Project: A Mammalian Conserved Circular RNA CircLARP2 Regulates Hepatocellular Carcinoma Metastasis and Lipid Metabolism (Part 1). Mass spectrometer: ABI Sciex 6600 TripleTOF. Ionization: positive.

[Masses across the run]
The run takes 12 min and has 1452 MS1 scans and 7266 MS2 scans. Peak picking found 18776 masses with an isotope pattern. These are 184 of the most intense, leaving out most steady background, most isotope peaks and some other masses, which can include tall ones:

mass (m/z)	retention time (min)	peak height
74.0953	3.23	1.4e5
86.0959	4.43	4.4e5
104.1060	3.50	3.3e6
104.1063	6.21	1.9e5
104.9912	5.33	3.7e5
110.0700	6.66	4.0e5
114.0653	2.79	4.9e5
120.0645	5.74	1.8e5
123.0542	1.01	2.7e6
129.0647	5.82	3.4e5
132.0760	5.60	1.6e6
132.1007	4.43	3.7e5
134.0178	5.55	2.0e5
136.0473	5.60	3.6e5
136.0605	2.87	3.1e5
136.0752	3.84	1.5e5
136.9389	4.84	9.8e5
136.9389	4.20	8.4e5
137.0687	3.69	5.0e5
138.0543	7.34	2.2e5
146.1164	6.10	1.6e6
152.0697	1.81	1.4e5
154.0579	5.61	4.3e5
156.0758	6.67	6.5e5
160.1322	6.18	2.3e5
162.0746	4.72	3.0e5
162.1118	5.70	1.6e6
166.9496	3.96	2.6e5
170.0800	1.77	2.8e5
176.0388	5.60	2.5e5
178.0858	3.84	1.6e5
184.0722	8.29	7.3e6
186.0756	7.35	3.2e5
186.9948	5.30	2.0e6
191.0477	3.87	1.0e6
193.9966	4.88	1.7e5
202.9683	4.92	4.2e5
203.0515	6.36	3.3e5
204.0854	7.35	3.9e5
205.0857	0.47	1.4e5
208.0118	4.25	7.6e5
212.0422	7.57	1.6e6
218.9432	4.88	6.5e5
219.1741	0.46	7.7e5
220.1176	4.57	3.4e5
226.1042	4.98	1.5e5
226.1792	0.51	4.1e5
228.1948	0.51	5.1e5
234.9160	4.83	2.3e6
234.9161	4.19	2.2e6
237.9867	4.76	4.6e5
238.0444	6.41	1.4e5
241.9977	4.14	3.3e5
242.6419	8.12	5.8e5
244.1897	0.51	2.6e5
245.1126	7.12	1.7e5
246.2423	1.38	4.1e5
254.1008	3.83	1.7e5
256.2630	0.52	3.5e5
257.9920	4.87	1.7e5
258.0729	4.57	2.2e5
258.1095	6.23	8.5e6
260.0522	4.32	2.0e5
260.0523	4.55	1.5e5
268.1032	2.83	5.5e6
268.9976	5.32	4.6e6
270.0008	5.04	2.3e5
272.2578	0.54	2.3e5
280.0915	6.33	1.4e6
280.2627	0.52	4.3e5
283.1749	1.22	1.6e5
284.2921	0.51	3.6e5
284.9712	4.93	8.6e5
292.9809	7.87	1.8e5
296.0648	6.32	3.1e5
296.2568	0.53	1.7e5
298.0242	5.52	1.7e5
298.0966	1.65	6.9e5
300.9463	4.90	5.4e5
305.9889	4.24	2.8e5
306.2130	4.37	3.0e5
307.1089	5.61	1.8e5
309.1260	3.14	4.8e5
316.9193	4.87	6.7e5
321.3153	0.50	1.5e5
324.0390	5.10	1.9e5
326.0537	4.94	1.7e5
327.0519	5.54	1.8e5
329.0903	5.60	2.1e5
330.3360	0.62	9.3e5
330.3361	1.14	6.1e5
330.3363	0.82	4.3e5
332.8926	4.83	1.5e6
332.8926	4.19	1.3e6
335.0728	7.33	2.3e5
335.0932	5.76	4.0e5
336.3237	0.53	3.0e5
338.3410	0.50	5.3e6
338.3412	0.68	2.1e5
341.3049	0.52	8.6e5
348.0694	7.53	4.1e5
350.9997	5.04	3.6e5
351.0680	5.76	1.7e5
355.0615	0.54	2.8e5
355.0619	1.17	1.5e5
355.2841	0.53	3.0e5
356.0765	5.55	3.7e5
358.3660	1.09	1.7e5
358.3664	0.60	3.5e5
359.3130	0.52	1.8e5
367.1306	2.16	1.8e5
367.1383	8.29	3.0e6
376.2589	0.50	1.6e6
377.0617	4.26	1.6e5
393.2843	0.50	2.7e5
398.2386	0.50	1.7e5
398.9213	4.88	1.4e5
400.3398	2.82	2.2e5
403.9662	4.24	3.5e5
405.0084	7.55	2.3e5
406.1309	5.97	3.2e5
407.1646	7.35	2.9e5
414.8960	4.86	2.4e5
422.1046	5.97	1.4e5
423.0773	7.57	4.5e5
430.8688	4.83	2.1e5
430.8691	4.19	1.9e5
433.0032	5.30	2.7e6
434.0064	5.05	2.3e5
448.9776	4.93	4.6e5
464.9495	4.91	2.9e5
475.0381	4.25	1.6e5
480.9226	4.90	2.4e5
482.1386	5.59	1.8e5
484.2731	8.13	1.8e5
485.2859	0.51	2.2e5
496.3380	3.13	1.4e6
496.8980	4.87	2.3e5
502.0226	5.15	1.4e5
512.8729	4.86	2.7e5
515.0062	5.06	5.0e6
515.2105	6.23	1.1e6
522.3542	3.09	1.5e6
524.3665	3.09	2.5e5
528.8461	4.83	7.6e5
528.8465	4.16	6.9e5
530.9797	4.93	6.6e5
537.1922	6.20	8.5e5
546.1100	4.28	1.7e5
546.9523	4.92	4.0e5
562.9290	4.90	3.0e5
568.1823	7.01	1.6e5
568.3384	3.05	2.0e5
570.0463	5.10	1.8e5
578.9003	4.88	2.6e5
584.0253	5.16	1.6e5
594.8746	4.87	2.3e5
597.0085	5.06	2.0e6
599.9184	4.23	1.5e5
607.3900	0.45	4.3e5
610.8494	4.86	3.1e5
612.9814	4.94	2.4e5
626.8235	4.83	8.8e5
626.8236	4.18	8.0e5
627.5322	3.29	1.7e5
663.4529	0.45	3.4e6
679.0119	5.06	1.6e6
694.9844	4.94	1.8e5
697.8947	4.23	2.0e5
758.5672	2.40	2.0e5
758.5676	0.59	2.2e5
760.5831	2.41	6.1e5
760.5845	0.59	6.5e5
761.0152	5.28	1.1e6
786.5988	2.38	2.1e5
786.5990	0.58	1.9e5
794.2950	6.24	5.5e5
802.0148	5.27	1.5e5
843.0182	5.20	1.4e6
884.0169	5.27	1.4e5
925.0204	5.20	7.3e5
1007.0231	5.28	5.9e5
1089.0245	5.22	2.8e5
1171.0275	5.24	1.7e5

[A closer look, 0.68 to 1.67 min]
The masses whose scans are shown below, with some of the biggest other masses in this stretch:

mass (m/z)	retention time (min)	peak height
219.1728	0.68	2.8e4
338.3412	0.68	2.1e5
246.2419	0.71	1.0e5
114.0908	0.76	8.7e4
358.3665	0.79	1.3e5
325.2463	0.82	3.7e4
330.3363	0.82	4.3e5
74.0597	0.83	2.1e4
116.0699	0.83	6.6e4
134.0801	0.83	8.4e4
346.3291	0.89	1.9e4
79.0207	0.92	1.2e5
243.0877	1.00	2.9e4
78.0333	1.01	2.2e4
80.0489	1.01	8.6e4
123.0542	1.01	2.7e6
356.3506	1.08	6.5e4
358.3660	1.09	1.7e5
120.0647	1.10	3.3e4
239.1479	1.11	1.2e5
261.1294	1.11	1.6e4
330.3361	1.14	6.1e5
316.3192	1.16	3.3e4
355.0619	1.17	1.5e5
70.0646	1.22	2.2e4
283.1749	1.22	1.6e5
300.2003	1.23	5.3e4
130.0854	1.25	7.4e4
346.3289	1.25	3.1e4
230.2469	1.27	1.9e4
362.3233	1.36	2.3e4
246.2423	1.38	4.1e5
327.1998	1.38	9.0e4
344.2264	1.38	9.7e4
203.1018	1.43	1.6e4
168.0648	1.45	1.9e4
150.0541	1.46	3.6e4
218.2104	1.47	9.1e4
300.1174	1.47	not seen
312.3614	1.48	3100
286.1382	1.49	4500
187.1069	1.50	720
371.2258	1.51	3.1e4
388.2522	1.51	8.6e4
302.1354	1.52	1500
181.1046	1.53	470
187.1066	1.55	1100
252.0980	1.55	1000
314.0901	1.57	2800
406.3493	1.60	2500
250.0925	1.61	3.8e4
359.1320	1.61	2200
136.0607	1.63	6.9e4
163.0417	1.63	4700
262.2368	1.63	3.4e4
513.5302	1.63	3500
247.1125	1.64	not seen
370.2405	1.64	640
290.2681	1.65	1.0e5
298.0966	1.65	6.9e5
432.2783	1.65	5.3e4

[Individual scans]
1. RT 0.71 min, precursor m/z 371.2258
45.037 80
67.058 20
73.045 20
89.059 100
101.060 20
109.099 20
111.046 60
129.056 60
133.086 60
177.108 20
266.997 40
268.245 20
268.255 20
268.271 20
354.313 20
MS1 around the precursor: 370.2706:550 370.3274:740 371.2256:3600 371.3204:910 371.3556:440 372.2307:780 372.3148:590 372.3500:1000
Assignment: Best ion formula, uncertain: C16H35O9+. This ion alone may not settle the call. Much of the strong signal is not assigned to this ion.

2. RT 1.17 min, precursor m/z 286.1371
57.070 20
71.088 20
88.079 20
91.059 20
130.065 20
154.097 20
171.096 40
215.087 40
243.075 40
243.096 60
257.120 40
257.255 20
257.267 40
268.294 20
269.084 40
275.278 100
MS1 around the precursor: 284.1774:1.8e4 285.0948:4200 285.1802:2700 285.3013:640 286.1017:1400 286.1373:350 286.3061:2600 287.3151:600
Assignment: Low-mass fragments fit 130.065 C9H8N+, 57.070 C4H9+. The spectrum may be mixed.

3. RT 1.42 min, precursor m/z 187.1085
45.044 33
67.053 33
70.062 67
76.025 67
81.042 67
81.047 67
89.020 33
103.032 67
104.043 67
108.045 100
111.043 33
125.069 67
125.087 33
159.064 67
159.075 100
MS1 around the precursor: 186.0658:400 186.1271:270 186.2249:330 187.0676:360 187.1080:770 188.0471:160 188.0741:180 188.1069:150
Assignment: Best ion formula, uncertain: C8H15N2O3+. A better scan would help confirm this. Much of the strong signal is not assigned to this ion. The spectrum may be mixed.

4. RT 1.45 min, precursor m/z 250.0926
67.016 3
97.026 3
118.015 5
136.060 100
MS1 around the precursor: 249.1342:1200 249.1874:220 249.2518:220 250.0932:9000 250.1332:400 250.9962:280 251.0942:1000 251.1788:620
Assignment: C10H12N5O3+; most likely C10H11N5O3 as [M+H]+. No structure assigned.
Ranked candidates for C10H11N5O3 [M+H]+:
Nc1ncnc2c1ncn2C1C=C(O)C(CO)O1 (in silico), p=0.12
Nc1ncnc2c1ncn2C1OC(CO)C=C1O, p=0.08
Nc1ncnc2c1ncn2C1OC(CO)C2OC21, p=0.04
other, p=0.76

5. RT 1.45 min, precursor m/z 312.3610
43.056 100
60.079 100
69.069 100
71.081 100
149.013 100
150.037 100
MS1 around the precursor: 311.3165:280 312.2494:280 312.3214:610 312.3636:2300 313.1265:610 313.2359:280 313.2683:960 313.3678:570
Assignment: Best ion formula, uncertain: C21H46N+.

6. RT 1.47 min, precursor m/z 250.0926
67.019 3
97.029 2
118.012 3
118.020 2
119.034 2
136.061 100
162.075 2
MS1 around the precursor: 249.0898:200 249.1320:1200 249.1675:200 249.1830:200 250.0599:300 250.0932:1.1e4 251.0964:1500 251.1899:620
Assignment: The ion is C10H12N5O3+.
Assigned peaks:
136.061 C5H6N5+ (loss of C5H6O3)

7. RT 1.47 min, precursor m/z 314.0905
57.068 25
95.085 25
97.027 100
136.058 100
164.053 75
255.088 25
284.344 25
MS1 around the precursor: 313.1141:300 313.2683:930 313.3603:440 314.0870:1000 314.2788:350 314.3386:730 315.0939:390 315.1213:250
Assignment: Tentatively 5'-Deoxy-5'-(methylsulfinyl)adenosine, C[S+]([O-])CC1OC(n2cnc3c(N)ncnc32)C(O)C1O (C11H15N5O4S, [M+H]+). Class: 5'-deoxyribonucleosides.
Assigned peaks:
95.085 C7H11+
97.027 C5H5O2+
164.053 C9H10NS+ (loss of C2H6N4O4)
Ranked candidates for C11H15N5O4S [M+H]+:
5'-Deoxy-5'-(methylsulfinyl)adenosine, C[S+]([O-])CC1OC(n2cnc3c(N)ncnc32)C(O)C1O, p=0.68
other, p=0.32

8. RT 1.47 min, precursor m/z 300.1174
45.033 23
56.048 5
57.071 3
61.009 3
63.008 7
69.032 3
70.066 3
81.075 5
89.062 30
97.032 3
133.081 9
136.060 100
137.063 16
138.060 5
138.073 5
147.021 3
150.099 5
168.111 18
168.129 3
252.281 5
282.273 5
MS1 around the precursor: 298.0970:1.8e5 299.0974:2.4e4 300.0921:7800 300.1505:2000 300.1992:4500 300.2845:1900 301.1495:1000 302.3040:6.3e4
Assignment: Low-mass fragments fit 56.048 C3H6N+, 45.033 C2H5O+.

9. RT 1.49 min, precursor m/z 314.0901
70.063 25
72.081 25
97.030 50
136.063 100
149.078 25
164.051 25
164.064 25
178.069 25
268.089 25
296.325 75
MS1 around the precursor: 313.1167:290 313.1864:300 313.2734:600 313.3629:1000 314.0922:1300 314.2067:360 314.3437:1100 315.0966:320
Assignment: [M+H]+ of C11H15N5O4S; a weak lead is 5'-Deoxy-5'-(methylsulfinyl)adenosine, C[S+]([O-])CC1OC(n2cnc3c(N)ncnc32)C(O)C1O or something close to it. A better scan would help confirm this. The spectrum may be mixed.
Assigned peaks:
72.081 C4H10N+

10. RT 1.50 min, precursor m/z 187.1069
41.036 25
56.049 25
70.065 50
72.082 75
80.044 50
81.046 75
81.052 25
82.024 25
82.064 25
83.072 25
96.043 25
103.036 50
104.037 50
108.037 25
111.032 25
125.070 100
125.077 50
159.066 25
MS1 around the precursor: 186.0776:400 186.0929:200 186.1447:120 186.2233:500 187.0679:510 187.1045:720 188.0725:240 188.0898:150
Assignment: Best ion formula, uncertain: C8H15N2O3+. A better scan would help confirm this. The spectrum may be mixed.
Assigned peaks:
56.049 C3H6N+ (loss of C5H9NO3)
70.065 C4H8N+ (loss of C4H7NO3)
81.046 C4H5N2+ (loss of C4H10O3)
82.064 C5H8N+ (loss of C3H7NO3)
96.043 C5H6NO+ (loss of C3H9NO2)
125.070 C6H9N2O+ (loss of C2H6O2)

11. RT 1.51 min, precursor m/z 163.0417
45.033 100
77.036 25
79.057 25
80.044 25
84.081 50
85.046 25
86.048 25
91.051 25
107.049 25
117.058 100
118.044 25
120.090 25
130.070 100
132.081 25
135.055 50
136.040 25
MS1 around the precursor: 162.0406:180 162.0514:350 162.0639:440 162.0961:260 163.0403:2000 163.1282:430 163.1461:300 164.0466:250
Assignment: Low-mass fragments fit 45.033 C2H5O+.

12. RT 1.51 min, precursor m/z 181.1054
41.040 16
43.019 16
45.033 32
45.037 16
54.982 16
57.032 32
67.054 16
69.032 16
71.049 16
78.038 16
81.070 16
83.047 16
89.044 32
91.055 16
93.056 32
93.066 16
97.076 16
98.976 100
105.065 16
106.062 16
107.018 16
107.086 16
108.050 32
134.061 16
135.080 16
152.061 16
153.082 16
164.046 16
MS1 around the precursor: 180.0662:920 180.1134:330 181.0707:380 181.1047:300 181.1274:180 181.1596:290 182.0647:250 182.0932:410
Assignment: Low-mass fragments fit 107.086 C8H11+, 105.065 C3H9N2O2+, 81.070 C6H9+, 45.033 C2H5O+. The spectrum may be mixed.

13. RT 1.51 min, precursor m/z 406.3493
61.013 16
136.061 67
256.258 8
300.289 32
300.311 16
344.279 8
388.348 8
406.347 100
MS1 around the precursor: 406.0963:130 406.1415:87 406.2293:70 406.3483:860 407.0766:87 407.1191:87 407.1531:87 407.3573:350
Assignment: Formula candidates: C22H48NO5+ 0.10.

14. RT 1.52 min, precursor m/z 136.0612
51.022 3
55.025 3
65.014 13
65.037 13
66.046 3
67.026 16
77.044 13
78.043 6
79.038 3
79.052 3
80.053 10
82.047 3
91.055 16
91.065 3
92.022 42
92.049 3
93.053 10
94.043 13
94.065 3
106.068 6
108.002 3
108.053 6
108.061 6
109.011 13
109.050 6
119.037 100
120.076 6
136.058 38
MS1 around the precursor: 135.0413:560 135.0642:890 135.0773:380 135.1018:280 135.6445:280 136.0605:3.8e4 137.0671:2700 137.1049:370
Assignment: Comes out with scan 4, whose fragments include this mass, so it may be a piece broken off in the ion source. Going by this scan only: Best ion formula, uncertain: C5H6N5+. A better scan would help confirm this.

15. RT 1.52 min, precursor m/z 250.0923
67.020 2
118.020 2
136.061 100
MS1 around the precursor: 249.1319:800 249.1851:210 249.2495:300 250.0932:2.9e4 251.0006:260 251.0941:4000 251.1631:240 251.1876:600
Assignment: C10H12N5O3+; most likely C10H11N5O3 as [M+H]+. No structure assigned.
Assigned peaks:
136.061 C5H6N5+ (loss of C5H6O3)
Ranked candidates for C10H11N5O3 [M+H]+:
Nc1ncnc2c1ncn2C1C=C(O)C(CO)O1 (in silico), p=0.12
Nc1ncnc2c1ncn2C1OC(CO)C=C1O, p=0.08
Nc1ncnc2c1ncn2C1OC(CO)C2OC21, p=0.04
other, p=0.76

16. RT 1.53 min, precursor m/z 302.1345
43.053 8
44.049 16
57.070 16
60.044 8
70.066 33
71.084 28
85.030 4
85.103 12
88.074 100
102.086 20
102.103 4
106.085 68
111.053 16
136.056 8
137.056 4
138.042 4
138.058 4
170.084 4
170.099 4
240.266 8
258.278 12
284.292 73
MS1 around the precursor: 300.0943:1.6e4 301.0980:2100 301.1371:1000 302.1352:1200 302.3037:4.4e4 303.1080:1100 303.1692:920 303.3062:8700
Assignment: Low-mass fragments fit 106.085 C4H12NO2+, 70.066 C4H8N+, 60.044 C2H6NO+, 57.070 C4H9+, 44.049 C2H6N+, 43.053 C3H7+. The spectrum may be mixed.

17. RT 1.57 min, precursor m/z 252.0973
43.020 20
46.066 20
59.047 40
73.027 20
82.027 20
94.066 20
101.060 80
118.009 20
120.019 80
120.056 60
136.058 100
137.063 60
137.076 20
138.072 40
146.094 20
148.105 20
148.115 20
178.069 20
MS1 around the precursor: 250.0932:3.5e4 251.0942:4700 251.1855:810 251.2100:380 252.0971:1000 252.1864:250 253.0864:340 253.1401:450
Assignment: Neutral losses: C5H8O4 to 120.056. Low-mass fragments fit 94.066 C6H8N+, 46.066 C2H8N+. The spectrum may be mixed.

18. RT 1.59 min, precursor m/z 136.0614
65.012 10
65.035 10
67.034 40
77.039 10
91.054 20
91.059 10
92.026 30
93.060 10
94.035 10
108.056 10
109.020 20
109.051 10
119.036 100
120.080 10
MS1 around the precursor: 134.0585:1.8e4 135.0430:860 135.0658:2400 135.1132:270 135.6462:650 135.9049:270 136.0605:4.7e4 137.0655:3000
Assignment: Appears at about the same time as scan 4, which has this ion among its fragments, so it may be a piece broken off in the ion source. Without that clue: The ion is C5H6N5+.

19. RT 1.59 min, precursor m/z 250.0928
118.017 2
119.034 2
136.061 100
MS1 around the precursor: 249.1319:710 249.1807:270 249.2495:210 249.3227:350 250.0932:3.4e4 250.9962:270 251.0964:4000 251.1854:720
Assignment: The ion is C10H12N5O3+.
Assigned peaks:
136.061 C5H6N5+ (loss of C5H6O3)

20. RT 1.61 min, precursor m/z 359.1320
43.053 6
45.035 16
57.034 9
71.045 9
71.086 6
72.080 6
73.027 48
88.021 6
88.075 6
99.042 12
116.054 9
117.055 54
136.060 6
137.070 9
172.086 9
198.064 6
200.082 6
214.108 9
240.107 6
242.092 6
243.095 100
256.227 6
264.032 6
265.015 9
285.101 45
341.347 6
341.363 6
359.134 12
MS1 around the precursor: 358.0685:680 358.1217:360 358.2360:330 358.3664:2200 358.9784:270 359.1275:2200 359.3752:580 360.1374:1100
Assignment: Best ion formula, uncertain: C17H19N4O5+. A better scan would help confirm this.
Assigned peaks:
43.053 C3H7+
57.034 C3H5O+
71.086 C5H11+
72.080 C4H10N+
88.075 C4H10NO+
117.055 C5H9O3+
136.060 C4H10NO4+
137.070 C7H9N2O+
172.086 C10H10N3+ (loss of C7H9NO5)
200.082 C11H10N3O+ (loss of C6H9NO4)
242.092 C13H12N3O2+ (loss of C4H7NO3)
359.134 C17H19N4O5+ (precursor)
Ranked candidates:
CC(=O)C(O)C(O)Cn1c2nc(=O)[nH]c(=O)c-2nc2cc(C)c(C)cc21 as [M+H]+, p=0.09
Cc1cc2nc3c(=O)[nH]c(=O)nc-3n(CC3OCC(O)C3O)c2cc1C as [M+H]+, p=0.08
Riboflavin, Cc1cc2nc3c(=O)[nH]c(=O)nc-3n(CC(O)C(O)C(O)CO)c2cc1C as [M+H-H2O]+, p=0.03
other, p=0.80

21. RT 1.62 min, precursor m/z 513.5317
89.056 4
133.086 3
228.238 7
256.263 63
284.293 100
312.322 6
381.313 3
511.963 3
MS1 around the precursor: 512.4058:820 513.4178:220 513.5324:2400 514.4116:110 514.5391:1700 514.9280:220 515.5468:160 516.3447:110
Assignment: Formula candidates: C32H69N2O2+ 0.13.

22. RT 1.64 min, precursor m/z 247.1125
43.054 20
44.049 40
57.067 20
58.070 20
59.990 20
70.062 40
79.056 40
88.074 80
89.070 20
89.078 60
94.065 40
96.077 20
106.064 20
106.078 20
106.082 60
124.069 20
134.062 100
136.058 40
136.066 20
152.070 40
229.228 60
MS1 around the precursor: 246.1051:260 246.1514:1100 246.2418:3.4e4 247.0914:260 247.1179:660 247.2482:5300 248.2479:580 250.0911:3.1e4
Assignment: Low-mass fragments fit 79.056 C6H7+, 44.049 C2H6N+, 43.054 C3H7+.

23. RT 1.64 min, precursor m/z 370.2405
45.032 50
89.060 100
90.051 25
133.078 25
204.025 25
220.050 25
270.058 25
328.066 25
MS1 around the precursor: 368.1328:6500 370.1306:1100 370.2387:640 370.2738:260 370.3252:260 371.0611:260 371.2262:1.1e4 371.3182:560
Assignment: Low-mass fragments fit 89.060 C4H9O2+, 45.032 C2H5O+. Formula candidates: C20H36NO3S+ 0.18. The spectrum may be mixed.

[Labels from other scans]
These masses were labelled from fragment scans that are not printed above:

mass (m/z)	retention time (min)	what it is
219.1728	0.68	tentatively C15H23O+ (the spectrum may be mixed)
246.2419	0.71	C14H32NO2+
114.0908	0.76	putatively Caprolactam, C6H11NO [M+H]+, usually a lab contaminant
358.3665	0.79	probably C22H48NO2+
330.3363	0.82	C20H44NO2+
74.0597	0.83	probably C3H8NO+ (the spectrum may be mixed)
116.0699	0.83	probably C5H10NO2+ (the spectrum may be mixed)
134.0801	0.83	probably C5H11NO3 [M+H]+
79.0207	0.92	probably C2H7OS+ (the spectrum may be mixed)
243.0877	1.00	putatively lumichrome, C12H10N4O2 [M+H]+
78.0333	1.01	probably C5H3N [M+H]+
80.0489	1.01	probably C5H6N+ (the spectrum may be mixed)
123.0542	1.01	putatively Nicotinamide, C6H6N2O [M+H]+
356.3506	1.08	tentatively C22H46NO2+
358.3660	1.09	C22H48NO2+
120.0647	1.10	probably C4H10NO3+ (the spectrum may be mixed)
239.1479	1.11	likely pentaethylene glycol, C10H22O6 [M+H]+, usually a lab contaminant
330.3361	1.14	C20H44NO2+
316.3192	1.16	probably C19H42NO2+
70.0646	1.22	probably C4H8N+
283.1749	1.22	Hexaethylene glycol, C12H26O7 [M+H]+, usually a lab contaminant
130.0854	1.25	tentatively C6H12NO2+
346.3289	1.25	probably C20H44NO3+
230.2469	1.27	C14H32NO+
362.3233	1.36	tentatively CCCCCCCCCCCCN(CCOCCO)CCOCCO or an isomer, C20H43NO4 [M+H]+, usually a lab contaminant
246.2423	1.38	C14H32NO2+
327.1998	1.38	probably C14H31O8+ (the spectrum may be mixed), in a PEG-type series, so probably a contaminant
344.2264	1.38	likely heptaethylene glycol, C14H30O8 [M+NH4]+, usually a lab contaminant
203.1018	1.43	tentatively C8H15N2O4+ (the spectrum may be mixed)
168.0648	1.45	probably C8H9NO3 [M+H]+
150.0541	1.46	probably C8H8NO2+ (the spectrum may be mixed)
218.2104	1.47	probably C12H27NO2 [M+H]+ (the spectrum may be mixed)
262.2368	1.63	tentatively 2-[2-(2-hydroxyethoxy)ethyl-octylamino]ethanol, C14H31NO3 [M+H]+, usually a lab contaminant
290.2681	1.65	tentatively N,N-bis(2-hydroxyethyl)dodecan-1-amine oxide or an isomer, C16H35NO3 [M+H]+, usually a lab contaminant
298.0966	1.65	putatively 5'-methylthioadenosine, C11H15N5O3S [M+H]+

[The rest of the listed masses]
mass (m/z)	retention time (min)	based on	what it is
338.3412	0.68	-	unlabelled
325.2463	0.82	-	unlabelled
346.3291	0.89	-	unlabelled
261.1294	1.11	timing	probably [M+Na]+ of the molecule that gives 239.1479 (likely pentaethylene glycol), usually a lab contaminant
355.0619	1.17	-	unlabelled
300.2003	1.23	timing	probably [M+NH4]+ of the molecule that gives 283.1749 (Hexaethylene glycol), usually a lab contaminant
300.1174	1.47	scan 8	unlabelled
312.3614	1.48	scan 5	tentatively C21H46N+
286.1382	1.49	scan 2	unlabelled
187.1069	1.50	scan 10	tentatively C8H15N2O3+ (the spectrum may be mixed)
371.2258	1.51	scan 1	tentatively C16H35O9+ (the spectrum may be mixed), in a PEG-type series, so probably a contaminant
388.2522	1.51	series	likely an ethoxylated polymer, in a series with steps of C2H4O
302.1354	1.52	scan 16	unlabelled
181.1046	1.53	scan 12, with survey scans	probably an isotope peak of 179.1066
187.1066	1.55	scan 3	tentatively C8H15N2O3+ (the spectrum may be mixed)
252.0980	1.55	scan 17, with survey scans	probably an isotope peak of 250.0925
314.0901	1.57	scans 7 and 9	tentatively 5'-Deoxy-5'-(methylsulfinyl)adenosine, C11H15N5O4S [M+H]+
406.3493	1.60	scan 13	unlabelled
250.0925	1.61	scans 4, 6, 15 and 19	probably C10H11N5O3 [M+H]+
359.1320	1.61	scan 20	tentatively C17H19N4O5+
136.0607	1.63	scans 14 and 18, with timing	C5H6N5+, probably an in-source fragment of the molecule that gives 250.0925 (C10H11N5O3)
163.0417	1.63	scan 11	unlabelled
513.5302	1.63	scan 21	unlabelled
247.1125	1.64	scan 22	unlabelled
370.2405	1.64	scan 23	unlabelled
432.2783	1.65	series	likely an ethoxylated polymer, in a series with steps of C2H4O

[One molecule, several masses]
- At 1.11 min, 2 masses probably come from one molecule, likely pentaethylene glycol (C10H22O6), usually a lab contaminant: 239.1479 [M+H]+ and 261.1294 [M+Na]+.
- At 1.22 min, 2 masses probably come from one molecule, Hexaethylene glycol (C12H26O7), usually a lab contaminant: 283.1749 [M+H]+ and 300.2003 [M+NH4]+.
- At 1.61 min, 2 masses probably come from one molecule, C10H11N5O3: 250.0925 [M+H]+ and 136.0607 fragment.